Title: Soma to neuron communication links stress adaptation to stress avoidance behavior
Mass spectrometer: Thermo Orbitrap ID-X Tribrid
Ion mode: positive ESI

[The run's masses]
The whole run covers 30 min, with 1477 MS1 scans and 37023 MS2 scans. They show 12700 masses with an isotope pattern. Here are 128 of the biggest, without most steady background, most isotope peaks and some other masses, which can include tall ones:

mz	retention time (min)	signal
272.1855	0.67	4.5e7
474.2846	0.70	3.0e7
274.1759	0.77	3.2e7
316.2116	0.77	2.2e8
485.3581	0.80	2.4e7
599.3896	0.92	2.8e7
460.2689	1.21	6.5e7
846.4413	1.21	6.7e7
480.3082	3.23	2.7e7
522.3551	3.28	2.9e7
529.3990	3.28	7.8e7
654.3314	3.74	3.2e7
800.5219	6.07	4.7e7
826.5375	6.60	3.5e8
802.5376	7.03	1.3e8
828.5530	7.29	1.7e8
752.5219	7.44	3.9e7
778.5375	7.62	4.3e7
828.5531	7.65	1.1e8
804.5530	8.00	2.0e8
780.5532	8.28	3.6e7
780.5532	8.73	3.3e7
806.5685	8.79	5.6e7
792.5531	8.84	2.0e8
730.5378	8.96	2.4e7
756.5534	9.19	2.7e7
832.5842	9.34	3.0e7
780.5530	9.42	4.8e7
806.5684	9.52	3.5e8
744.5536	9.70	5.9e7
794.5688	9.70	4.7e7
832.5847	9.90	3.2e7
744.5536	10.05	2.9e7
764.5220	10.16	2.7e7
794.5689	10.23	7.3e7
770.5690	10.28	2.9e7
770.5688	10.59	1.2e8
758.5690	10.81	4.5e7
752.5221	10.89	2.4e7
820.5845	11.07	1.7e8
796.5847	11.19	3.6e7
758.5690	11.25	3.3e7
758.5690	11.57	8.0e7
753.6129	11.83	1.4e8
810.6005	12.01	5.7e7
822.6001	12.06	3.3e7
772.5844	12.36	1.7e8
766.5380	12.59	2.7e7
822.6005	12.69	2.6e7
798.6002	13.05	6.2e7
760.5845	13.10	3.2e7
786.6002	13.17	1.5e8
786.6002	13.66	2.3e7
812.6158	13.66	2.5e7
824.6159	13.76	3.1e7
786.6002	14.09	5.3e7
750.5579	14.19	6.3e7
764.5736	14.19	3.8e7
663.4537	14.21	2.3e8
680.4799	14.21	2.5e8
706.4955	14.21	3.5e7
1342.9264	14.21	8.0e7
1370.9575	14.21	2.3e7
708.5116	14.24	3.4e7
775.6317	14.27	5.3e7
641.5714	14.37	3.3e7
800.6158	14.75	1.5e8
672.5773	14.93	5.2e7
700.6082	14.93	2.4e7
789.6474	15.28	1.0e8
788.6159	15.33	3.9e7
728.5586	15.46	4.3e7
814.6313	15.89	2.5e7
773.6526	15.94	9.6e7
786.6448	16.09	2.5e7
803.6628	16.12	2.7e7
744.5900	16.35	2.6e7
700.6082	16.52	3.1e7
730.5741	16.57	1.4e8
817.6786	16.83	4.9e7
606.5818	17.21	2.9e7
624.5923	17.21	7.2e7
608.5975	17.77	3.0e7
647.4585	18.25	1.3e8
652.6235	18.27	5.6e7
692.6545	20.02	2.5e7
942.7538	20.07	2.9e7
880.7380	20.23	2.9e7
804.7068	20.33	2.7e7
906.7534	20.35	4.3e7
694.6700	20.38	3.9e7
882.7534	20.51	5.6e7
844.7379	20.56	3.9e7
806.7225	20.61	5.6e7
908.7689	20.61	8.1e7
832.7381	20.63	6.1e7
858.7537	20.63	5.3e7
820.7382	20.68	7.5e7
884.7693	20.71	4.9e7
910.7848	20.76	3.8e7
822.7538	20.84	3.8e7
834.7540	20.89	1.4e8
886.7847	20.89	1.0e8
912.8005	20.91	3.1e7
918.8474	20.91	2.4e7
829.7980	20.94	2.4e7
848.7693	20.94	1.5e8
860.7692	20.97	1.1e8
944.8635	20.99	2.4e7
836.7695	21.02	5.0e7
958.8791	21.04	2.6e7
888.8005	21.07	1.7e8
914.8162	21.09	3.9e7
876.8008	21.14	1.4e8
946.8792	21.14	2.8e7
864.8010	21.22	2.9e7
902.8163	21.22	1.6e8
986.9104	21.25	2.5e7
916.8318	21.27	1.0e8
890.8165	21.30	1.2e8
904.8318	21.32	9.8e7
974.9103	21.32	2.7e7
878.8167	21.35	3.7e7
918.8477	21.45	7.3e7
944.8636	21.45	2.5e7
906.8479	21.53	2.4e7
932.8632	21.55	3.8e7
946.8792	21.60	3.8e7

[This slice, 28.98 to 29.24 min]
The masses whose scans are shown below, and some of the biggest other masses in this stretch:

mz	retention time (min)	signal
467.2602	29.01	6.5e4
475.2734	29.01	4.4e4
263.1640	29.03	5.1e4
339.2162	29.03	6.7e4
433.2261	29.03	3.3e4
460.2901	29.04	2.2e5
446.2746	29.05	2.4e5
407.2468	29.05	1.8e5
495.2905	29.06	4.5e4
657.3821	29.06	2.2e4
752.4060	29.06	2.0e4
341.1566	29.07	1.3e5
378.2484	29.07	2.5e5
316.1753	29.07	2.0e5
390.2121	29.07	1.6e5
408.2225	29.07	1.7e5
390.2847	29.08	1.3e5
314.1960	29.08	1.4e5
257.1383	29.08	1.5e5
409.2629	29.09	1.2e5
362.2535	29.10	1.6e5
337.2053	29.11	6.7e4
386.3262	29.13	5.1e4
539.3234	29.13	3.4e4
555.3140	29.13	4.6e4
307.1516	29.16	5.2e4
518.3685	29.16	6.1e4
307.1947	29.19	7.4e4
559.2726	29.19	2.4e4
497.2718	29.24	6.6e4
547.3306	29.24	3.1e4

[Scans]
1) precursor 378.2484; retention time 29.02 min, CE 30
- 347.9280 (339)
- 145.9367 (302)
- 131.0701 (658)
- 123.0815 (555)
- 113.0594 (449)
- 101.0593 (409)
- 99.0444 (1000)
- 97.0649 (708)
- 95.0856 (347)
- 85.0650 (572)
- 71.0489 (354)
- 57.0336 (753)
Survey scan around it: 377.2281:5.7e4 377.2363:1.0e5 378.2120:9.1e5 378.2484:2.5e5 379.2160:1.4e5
C18H36NO7+; most likely C18H32O7 as [M+NH4]+. No structure assigned. The spectrum may be mixed.
Peak formulas, by exact mass:
  57.0336 C3H5O+
  71.0489 C4H7O+
  85.0650 C5H9O+
  95.0856 C7H11+
  97.0649 C6H9O+
  99.0444 C5H7O2+
  101.0593 C5H9O2+
  113.0594 C6H9O2+
  131.0701 C6H11O3+

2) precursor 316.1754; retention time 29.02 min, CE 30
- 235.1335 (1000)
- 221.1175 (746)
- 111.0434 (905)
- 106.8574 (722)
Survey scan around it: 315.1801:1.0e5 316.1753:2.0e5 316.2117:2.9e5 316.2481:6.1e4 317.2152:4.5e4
Tentative composition C15H26NO6+. The spectrum may be mixed.

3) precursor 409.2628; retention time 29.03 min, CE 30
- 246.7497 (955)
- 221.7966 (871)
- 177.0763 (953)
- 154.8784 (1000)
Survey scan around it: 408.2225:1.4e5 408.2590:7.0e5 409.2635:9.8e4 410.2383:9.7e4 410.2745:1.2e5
Composition C19H38NO8+; not identified further. The selected precursor is its M+1 isotope peak. The spectrum may be mixed.

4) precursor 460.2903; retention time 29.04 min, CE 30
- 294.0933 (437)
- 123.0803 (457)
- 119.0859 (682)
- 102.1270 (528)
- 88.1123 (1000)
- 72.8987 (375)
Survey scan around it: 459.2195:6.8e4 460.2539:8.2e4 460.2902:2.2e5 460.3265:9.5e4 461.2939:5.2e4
Tentative composition C23H42NO8+. This scan alone may not settle the call. The spectrum may be mixed.
Peak formulas, by exact mass:
  88.1123 C5H14N+
  102.1270 C6H16N+
  119.0859 C9H11+
  123.0803 C8H11O+

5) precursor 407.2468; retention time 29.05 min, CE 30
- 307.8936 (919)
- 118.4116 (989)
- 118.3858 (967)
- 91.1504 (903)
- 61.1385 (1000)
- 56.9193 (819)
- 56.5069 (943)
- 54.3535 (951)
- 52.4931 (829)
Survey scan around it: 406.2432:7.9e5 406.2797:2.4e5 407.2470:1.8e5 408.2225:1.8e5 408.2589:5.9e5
Tentative composition C19H36NO8+. The selected precursor is its M+1 isotope peak.

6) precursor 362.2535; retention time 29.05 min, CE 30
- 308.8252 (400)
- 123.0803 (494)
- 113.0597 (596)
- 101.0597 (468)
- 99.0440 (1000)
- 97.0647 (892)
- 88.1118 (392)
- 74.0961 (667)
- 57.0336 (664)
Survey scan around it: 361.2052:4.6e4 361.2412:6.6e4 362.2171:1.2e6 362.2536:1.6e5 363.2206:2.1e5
Tentative composition C18H36NO6+. The spectrum may be mixed.
Peak formulas, by exact mass:
  57.0336 C3H5O+
  74.0961 C4H12N+
  88.1118 C5H14N+
  97.0647 C6H9O+
  99.0440 C5H7O2+
  101.0597 C5H9O2+
  113.0597 C6H9O2+
  123.0803 C8H11O+

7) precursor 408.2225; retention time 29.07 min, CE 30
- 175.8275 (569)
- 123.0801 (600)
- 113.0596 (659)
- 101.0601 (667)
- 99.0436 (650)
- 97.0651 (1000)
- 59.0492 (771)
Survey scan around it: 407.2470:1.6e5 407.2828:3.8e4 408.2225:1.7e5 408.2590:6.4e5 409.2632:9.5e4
Tentative composition C18H34NO9+. This ion alone may not settle the call. The spectrum may be mixed.
Peak formulas, by exact mass:
  59.0492 C3H7O+
  97.0651 C6H9O+
  99.0436 C5H7O2+
  101.0601 C5H9O2+
  113.0596 C6H9O2+
  123.0801 C8H11O+

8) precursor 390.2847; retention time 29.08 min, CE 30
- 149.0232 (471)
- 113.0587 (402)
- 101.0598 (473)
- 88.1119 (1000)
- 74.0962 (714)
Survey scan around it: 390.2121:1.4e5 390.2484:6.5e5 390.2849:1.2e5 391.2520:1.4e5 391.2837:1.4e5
Tentative composition C20H40NO6+. This scan alone may not settle the call. The spectrum may be mixed.
Peak formulas, by exact mass:
  74.0962 C4H12N+
  88.1119 C5H14N+
  101.0598 C5H9O2+
  113.0587 C6H9O2+
  149.0232 C8H5O3+

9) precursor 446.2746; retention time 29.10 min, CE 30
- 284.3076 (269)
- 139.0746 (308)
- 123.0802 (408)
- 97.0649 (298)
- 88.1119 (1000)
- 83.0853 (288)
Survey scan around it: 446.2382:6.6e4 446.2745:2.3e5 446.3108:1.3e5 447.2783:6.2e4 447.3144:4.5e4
Tentative composition C22H40NO8+. This scan alone may not settle the call. The spectrum may be mixed.
Peak formulas, by exact mass:
  83.0853 C6H11+
  88.1119 C5H14N+
  97.0649 C6H9O+
  123.0802 C8H11O+
  139.0746 C8H11O2+

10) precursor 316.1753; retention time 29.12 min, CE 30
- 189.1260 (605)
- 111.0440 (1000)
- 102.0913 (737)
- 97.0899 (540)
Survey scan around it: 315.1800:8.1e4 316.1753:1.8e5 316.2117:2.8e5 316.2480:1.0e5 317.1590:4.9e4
Tentative composition C15H26NO6+. The spectrum may be mixed.
Peak formulas, by exact mass:
  102.0913 C5H12NO+
  111.0440 C6H7O2+
  189.1260 C13H17O+

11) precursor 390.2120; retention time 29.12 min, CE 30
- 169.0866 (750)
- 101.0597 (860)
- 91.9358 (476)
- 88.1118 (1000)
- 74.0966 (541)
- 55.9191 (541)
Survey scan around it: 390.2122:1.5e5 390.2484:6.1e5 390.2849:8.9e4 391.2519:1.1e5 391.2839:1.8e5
Tentative composition C18H32NO8+. The spectrum may be mixed.
Peak formulas, by exact mass:
  74.0966 C4H12N+
  88.1118 C5H14N+
  101.0597 C5H9O2+

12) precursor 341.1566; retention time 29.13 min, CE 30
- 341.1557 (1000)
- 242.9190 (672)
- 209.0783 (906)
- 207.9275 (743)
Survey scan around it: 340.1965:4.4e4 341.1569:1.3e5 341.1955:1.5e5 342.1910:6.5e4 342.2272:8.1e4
Tentative composition C15H26NaO7+. This ion alone may not settle the call. The spectrum may be mixed.

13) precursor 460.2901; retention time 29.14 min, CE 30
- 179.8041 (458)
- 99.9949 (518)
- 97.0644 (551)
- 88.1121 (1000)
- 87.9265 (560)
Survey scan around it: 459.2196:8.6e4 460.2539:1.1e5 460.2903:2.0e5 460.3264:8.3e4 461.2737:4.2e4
Tentative composition C23H42NO8+. This scan alone may not settle the call. The spectrum may be mixed.
Peak formulas, by exact mass:
  88.1121 C5H14N+
  97.0644 C6H9O+

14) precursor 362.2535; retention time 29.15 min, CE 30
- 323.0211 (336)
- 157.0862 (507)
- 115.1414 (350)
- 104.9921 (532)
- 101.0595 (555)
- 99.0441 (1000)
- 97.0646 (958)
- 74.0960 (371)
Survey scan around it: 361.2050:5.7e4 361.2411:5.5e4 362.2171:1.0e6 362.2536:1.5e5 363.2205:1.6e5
Tentative composition C18H36NO6+. The spectrum may be mixed.
Peak formulas, by exact mass:
  74.0960 C4H12N+
  97.0646 C6H9O+
  99.0441 C5H7O2+
  101.0595 C5H9O2+
  157.0862 C8H13O3+

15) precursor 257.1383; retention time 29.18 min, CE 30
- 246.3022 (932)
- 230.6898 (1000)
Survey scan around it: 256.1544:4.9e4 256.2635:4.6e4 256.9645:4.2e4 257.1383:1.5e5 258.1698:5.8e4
Composition C13H21O5+; not identified further. This ion alone may not settle the call. Some main peaks are unassigned, so the spectrum may be mixed.

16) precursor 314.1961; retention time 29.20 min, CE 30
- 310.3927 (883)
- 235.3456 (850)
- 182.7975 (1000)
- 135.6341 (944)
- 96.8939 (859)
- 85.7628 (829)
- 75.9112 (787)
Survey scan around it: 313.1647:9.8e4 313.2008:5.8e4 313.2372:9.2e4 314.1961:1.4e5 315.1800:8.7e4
Tentative composition C16H28NO5+. This scan alone may not settle the call. Some main peaks are unassigned, so the spectrum may be mixed.

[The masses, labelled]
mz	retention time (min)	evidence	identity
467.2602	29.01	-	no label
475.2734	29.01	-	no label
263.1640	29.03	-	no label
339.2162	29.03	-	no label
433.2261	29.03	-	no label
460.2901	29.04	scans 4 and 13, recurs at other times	tentatively C23H42NO8+ (the spectrum may be mixed) (perhaps background, or a peak's tail)
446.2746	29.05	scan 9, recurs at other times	tentatively C22H40NO8+ (the spectrum may be mixed) (perhaps background, or a peak's tail)
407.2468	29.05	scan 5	perhaps an isotope peak of C19H36NO8+
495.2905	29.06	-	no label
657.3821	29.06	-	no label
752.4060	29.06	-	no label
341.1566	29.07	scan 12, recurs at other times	tentatively C15H26NaO7+ (the spectrum may be mixed) (perhaps background, or a peak's tail)
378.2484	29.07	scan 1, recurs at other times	probably C18H32O7 [M+NH4]+ (the spectrum may be mixed) (perhaps background, or a peak's tail)
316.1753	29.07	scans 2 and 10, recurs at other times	tentatively C15H26NO6+ (the spectrum may be mixed) (perhaps background, or a peak's tail)
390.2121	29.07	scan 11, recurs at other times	tentatively C18H32NO8+ (the spectrum may be mixed) (perhaps background, or a peak's tail)
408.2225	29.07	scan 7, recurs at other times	tentatively C18H34NO9+ (the spectrum may be mixed) (perhaps background, or a peak's tail)
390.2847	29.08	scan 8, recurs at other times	tentatively C20H40NO6+ (the spectrum may be mixed) (perhaps background, or a peak's tail)
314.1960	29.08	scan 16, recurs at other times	tentatively C16H28NO5+ (the spectrum may be mixed) (perhaps background, or a peak's tail)
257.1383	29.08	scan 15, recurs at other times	probably C13H21O5+ (the spectrum may be mixed) (perhaps background, or a peak's tail)
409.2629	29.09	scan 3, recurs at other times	perhaps an isotope peak of C19H38NO8+ (perhaps background, or a peak's tail)
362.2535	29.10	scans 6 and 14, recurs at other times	tentatively C18H36NO6+ (the spectrum may be mixed) (perhaps background, or a peak's tail)
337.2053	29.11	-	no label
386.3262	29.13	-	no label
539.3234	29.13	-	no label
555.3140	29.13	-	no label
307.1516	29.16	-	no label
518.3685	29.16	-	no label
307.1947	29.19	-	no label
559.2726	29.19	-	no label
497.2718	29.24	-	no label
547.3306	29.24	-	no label